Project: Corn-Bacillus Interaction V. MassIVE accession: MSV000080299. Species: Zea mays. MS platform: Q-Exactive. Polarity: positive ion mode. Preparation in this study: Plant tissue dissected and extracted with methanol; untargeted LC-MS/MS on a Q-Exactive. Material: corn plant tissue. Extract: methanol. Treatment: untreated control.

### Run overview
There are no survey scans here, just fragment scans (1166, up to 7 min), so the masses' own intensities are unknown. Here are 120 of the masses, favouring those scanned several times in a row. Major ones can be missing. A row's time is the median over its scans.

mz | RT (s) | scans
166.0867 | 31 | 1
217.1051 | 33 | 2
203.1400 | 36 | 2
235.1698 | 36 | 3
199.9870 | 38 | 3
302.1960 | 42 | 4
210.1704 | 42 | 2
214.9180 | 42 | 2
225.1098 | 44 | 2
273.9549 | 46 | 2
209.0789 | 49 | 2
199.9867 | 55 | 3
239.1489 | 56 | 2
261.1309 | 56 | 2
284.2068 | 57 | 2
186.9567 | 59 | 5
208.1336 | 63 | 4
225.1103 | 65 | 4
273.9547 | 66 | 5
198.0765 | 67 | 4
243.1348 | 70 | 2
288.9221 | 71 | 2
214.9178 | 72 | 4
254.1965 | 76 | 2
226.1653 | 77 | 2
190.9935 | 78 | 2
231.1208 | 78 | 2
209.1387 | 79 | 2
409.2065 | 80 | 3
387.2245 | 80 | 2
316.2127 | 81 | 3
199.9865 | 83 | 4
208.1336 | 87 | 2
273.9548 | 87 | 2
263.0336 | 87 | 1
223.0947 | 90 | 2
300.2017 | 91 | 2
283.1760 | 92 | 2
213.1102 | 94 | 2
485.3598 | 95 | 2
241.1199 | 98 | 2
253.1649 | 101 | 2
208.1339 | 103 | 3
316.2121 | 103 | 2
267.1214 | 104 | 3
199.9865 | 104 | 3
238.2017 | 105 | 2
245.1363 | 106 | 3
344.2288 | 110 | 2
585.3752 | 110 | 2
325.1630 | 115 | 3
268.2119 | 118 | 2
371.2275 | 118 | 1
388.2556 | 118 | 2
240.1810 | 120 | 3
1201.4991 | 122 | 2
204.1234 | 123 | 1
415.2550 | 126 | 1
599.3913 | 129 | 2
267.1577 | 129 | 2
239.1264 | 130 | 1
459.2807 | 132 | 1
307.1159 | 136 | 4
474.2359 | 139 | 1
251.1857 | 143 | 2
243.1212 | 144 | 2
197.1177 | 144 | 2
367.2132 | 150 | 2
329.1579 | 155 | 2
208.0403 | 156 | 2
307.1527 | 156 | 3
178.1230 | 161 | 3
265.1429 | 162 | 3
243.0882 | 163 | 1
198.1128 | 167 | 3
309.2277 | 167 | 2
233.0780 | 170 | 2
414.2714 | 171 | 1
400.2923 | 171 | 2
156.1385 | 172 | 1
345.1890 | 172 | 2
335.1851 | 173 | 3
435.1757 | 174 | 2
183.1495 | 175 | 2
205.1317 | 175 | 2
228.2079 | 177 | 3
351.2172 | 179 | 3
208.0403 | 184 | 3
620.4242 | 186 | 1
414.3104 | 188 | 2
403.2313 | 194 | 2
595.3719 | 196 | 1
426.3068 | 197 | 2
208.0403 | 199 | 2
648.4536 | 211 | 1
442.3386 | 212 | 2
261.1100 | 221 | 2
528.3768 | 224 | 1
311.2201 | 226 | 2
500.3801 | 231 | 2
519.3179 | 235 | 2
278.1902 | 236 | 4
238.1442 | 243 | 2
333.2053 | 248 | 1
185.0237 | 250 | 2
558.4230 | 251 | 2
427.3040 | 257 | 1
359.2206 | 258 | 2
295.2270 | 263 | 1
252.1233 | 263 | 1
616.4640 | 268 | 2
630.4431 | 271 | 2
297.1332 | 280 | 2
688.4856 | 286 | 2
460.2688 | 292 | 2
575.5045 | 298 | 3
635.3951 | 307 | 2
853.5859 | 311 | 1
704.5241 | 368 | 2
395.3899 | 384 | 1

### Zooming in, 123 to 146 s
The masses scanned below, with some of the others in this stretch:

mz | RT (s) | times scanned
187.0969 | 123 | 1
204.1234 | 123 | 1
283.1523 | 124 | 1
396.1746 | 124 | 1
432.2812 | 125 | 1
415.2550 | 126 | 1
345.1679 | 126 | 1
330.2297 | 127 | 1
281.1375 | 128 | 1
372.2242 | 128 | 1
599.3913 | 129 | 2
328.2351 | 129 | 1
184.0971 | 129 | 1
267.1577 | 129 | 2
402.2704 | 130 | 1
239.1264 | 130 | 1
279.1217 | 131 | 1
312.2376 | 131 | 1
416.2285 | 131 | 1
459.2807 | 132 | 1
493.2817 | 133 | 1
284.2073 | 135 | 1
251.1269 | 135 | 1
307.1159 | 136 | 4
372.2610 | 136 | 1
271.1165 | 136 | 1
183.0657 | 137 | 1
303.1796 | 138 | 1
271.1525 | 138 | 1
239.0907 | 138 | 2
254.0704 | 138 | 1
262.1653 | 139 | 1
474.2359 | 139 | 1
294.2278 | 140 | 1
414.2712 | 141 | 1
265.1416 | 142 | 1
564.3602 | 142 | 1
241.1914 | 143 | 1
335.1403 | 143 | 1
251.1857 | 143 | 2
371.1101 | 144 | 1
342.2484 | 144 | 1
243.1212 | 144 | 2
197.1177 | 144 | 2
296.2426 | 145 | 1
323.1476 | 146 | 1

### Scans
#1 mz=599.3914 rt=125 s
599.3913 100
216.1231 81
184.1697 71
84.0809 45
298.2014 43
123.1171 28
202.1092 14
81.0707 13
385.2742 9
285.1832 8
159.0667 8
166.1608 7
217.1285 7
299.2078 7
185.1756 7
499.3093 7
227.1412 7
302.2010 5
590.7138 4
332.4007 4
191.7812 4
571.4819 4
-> Best ion formula, uncertain: C31H55N2O9+.
Peaks: m/z 81.0707 C6H9+; m/z 84.0809 C5H10N+; m/z 123.1171 C9H15+; m/z 184.1697 C11H22NO+; m/z 202.1092 C12H14N2O+•; m/z 216.1231 C10H18NO4+; m/z 298.2014 C16H28NO4+; m/z 499.3093 C30H43O6+; m/z 599.3913 precursor

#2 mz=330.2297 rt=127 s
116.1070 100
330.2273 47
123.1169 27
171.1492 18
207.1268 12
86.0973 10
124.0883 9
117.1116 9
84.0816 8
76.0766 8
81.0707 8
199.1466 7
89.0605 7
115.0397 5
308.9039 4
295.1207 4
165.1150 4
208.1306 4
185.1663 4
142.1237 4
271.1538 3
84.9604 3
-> C17H32NO5+; most likely C17H31NO5 as [M+H]+. No structure assigned. Class: Fatty Acyls. A better scan would help confirm this.
Ranked candidates for C17H31NO5 [M+H]+: COCCN1C(C)(C)CC(OC(=O)CCCC(=O)O)CC1(C)C (in silico) 0.07; COCCN1C(C)(C)CC(OC(=O)CCC(=O)OC)CC1(C)C (in silico) 0.05; other 0.88
Peaks: m/z 76.0766 C3H10NO+; m/z 81.0707 C6H9+; m/z 84.0816 C5H10N+; m/z 86.0973 C5H12N+; m/z 115.0397 C5H7O3+; m/z 116.1070 C6H14NO+; m/z 123.1169 C9H15+; m/z 330.2273 precursor

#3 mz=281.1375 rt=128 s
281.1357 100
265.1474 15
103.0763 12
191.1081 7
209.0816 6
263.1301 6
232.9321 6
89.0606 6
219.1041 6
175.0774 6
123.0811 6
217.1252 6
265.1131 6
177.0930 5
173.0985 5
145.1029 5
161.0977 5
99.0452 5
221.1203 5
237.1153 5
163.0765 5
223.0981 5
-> Fragments with one fitting formula: 123.0811 C8H11O+, 103.0763 C5H11O2+, 99.0452 C5H7O2+, 89.0606 C4H9O2+. Commonly read as 89.0606 (polyethylene glycol unit), though other structures fit.

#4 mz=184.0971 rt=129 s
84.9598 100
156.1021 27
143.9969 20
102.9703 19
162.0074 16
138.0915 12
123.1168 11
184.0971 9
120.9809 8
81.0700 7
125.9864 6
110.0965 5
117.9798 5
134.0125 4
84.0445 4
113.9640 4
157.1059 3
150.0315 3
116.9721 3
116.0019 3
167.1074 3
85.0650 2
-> Best ion formula, uncertain: C9H14NO3+. This spectrum alone may not be enough to confirm it. Some main peaks are unassigned, so the spectrum may be mixed.

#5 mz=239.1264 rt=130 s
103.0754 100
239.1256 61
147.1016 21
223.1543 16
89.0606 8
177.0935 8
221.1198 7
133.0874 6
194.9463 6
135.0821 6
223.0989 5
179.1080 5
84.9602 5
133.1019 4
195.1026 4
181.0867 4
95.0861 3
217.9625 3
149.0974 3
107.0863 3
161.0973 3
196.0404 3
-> Formula candidates: C13H19O4+, score 0.75. If right, neutral C13H18O4, [M+H]+. Assuming C13H19O4+: peaks explained: 195.1026 C11H15O3+, 181.0867 C10H13O3+, 179.1080 C11H15O2+, 147.1016 C7H15O3+, 133.1019 C10H13+, 103.0754 C5H11O2+, 89.0606 C4H9O2+.

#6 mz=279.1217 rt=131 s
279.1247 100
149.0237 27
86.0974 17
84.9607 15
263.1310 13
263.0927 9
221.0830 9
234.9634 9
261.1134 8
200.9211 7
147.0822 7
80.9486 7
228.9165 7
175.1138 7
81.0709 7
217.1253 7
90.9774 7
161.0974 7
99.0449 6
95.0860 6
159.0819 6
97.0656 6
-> Fragments with one fitting formula: 99.0449 C5H7O2+, 97.0656 C6H9O+, 95.0860 C7H11+, 86.0974 C5H12N+, 81.0709 C6H9+. Commonly read as 86.0974 (leucine or isoleucine immonium), though other structures fit.

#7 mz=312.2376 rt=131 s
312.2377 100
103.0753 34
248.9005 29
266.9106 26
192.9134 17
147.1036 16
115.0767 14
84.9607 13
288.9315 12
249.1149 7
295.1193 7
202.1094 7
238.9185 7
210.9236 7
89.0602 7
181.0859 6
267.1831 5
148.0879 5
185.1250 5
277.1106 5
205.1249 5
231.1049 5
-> Best ion formula, uncertain: C14H34NO6+. This spectrum alone may not be enough to confirm it.

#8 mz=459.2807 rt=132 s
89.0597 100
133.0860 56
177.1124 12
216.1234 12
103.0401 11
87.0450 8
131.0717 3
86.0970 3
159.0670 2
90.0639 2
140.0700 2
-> [M+H]+ of C20H42O11, probably decaethylene glycol, OCCOCCOCCOCCOCCOCCOCCOCCOCCOCCO.
Ranked candidates for C20H42O11 [M+H]+: decaethylene glycol, OCCOCCOCCOCCOCCOCCOCCOCCOCCOCCO 0.90; other 0.10
Peaks: m/z 87.0450 C4H7O2+; m/z 89.0597 C4H9O2+ from *CCOCCO; m/z 103.0401 C4H7O3+; m/z 133.0860 C6H13O3+ from *CCOCCOCCO; m/z 177.1124 C8H17O4+ from *CCOCCOCCOCCO

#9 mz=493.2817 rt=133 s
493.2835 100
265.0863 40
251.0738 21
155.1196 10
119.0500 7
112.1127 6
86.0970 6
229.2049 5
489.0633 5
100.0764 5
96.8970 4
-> Tentatively O=C1C2c3cc(ccc3OC2c2ccc(O)cc2)C2CC(O)=NCCCN1CCCCNCCCN2 or a related isomer (C28H36N4O4, [M+H]+).
Ranked candidates for C28H36N4O4 [M+H]+: O=C1C2c3cc(ccc3OC2c2ccc(O)cc2)C2CC(O)=NCCCN1CCCCNCCCN2 0.37; O=C1CC2NCCCCNCCCN(CCCN1)C(=O)C1c3cc2ccc3OC1c1ccc(O)cc1 0.08; O=C1CC2NCCCNCCCCN(CCCN1)C(=O)C=Cc1ccc(O)c(c1)Oc1ccc2cc1 0.08; O=C1CC2NCCCNCCCCN(CCCN1)C(=O)C1c3c(cccc32)OC1c1ccc(O)cc1 0.06; other 0.41
Peaks: m/z 86.0970 C5H12N+; m/z 100.0764 C5H10NO+; m/z 112.1127 C7H14N+; m/z 119.0500 C8H7O+; m/z 265.0863 C17H13O3+; m/z 493.2835 precursor

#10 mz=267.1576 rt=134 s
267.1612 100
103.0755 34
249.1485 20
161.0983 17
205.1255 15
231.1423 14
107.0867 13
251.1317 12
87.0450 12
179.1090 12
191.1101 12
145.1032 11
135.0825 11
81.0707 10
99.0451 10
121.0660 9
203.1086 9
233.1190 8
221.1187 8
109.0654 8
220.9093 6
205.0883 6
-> Best ion formula, uncertain: C15H23O4+. A better scan would help confirm this.
Peaks: m/z 81.0707 C6H9+; m/z 87.0450 C4H7O2+; m/z 99.0451 C5H7O2+; m/z 103.0755 C5H11O2+; m/z 107.0867 C8H11+; m/z 109.0654 C7H9O+; m/z 121.0660 C8H9O+; m/z 221.1187 C13H17O3+; m/z 233.1190 C14H17O3+; m/z 249.1485 C15H21O3+; m/z 267.1612 precursor

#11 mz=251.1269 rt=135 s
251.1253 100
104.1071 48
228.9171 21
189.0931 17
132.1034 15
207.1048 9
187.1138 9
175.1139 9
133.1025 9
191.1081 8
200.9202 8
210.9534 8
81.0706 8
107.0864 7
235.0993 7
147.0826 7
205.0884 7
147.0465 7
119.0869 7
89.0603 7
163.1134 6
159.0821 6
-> Fragments with one fitting formula: 107.0864 C8H11+, 104.1071 C5H14NO+, 89.0603 C4H9O2+, 81.0706 C6H9+. Commonly read as 104.1071 (choline), though other structures fit.

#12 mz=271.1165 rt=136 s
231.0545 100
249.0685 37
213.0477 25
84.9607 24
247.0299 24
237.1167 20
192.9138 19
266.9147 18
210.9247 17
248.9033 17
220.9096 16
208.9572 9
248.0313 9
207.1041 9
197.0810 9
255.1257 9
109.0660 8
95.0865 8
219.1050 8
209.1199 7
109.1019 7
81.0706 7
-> Reads as inorganic or metal-containing ion. A better scan would help confirm this.

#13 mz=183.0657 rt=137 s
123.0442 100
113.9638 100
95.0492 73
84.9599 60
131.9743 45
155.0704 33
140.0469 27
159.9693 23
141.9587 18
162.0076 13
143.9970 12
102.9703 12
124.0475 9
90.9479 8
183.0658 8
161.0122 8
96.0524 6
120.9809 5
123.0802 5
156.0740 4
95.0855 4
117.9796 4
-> Composition C9H11O4+; not identified further. A better scan would help confirm this. Some main peaks are unassigned, so the spectrum may be mixed.

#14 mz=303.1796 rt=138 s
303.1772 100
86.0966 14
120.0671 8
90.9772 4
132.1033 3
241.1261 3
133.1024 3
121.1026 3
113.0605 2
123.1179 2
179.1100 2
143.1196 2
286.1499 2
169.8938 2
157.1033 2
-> Formula candidates: C16H23N4O2+, score 0.50. If right, neutral C16H22N4O2, [M+H]+. Assuming C16H23N4O2+: fragment formulas: 133.1024 C10H13+, 123.1179 C9H15+, 113.0605 C6H9O2+, 86.0966 C5H12N+.

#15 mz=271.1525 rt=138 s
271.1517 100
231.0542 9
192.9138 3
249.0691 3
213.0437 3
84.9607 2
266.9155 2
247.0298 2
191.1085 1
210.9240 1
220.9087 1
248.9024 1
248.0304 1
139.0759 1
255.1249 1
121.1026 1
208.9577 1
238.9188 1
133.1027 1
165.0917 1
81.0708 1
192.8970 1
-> Reads as inorganic or metal-containing ion. A better scan would help confirm this.

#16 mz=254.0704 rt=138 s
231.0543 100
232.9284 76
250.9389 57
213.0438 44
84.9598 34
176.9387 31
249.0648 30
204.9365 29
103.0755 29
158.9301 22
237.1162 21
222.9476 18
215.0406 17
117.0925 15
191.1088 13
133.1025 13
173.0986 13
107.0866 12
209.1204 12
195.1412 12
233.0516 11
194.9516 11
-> Fragments with one fitting formula: 107.0866 C8H11+.

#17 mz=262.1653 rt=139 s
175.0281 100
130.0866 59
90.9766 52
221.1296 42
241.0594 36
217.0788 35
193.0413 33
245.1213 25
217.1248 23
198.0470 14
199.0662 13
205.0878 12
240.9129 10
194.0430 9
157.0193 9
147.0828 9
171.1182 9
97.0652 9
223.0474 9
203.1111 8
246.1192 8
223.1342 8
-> Best ion formula, uncertain: C12H24NO5+. Some main peaks are unassigned, so the spectrum may be mixed.

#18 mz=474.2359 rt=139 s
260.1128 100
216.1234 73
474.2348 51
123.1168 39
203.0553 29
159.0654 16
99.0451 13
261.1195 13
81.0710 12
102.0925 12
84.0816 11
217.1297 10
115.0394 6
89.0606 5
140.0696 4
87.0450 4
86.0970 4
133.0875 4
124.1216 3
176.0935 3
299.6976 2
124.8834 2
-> Best ion formula, uncertain: C22H36NO10+.
Peaks: m/z 81.0710 C6H9+; m/z 84.0816 C5H10N+; m/z 89.0606 C4H9O2+; m/z 99.0451 C5H7O2+; m/z 102.0925 C5H12NO+; m/z 115.0394 C5H7O3+; m/z 123.1168 C9H15+; m/z 140.0696 C7H10NO2+; m/z 159.0654 C7H11O4+; m/z 203.0553 C8H11O6+; m/z 216.1234 C10H18NO4+; m/z 260.1128 C11H18NO6+; m/z 474.2348 precursor

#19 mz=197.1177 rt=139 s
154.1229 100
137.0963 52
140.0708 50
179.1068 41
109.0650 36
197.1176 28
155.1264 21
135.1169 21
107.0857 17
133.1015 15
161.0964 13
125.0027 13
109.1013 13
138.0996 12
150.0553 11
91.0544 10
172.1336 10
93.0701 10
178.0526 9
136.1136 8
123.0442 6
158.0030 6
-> C11H17O3+; most likely C11H16O3 as [M+H]+. No structure assigned.
Ranked candidates for C11H16O3 [M+H]+: Loliolide, CC1(C)CC(O)CC2(C)OC(=O)C=C12 0.36; 3-Oxo-2(R)-(2Z)2-penten-1(R)-yl-cyclopentaneacetic acid, CC=CCC1CC(=O)CC1CC(=O)O 0.03; other 0.61
Peaks: m/z 91.0544 C7H7+; m/z 93.0701 C7H9+; m/z 107.0857 C8H11+; m/z 109.0650 C7H9O+; m/z 109.1013 C8H13+; m/z 123.0442 C7H7O2+; m/z 133.1015 C10H13+; m/z 135.1169 C10H15+; m/z 137.0963 C9H13O+; m/z 161.0964 C11H13O+; m/z 179.1068 C11H15O2+; m/z 197.1176 precursor

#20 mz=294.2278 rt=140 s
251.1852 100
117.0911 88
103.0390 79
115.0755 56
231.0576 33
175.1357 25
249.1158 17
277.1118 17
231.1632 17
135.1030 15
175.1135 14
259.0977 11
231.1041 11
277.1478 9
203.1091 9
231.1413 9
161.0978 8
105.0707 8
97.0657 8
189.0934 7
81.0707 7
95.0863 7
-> Fragments with one fitting formula: 105.0707 C8H9+, 95.0863 C7H11+, 81.0707 C6H9+. Formula candidates: C14H32NO5+, score 0.41.

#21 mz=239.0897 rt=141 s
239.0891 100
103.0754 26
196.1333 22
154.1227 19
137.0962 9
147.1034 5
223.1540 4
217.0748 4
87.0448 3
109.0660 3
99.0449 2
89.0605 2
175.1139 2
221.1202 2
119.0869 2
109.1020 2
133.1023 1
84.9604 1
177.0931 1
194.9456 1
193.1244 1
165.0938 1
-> Composition C10H16NaO5+; not identified further. Another ion of the same compound would help confirm this.

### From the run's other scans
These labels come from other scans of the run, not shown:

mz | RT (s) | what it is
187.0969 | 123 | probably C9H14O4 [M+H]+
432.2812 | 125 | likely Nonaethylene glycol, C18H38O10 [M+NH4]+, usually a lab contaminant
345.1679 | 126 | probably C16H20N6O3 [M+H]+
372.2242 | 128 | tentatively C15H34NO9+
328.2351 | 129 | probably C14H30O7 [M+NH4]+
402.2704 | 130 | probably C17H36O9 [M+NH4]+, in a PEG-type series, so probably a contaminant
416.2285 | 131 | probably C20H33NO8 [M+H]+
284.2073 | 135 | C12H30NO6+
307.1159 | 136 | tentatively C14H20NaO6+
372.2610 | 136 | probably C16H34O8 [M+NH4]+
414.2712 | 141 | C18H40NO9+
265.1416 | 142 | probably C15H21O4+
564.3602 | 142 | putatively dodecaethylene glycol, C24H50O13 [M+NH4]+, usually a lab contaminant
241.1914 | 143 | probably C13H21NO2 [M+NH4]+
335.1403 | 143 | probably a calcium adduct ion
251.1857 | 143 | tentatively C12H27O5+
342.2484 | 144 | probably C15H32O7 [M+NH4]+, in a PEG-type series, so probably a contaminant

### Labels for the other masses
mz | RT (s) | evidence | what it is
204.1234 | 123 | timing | probably [M+NH4]+ of the molecule that gives 187.0969 (C9H14O4)
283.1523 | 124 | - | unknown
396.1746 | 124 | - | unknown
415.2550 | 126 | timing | probably [M+H]+ of the molecule that gives 432.2812 (likely Nonaethylene glycol), usually a lab contaminant
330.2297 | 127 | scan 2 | probably C17H31NO5 [M+H]+
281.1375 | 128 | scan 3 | unknown
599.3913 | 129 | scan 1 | tentatively C31H55N2O9+
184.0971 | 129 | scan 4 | tentatively C9H14NO3+ (the spectrum may be mixed)
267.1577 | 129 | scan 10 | tentatively C15H23O4+
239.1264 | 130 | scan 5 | unknown
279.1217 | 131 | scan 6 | unknown
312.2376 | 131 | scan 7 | tentatively C14H34NO6+
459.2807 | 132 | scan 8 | likely decaethylene glycol, C20H42O11 [M+H]+, usually a lab contaminant
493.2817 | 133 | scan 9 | tentatively O=C1C2c3cc(ccc3OC2c2ccc(O)cc2)C2CC(O)=NCCCN1CCCCNCCCN2 or an isomer, C28H36N4O4 [M+H]+
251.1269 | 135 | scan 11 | unknown
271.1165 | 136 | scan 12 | probably an inorganic or metal-containing ion
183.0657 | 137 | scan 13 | probably C9H11O4+ (the spectrum may be mixed)
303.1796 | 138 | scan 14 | unknown
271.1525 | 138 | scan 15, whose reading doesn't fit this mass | unknown
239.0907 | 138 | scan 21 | probably C10H16NaO5+
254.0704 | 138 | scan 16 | unknown
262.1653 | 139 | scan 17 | tentatively C12H24NO5+ (the spectrum may be mixed)
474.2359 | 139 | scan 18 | tentatively C22H36NO10+
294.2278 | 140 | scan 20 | unknown
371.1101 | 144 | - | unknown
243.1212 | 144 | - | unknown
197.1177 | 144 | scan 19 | probably C11H16O3 [M+H]+
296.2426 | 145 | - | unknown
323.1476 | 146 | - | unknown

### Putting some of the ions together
- At 123 s, 2 masses probably come from one molecule, C9H14O4: 187.0969 [M+H]+ and 204.1234 [M+NH4]+.
- At 125 s, 2 masses probably come from one molecule, likely Nonaethylene glycol (C18H38O10), usually a lab contaminant: 432.2812 [M+NH4]+ and 415.2550 [M+H]+.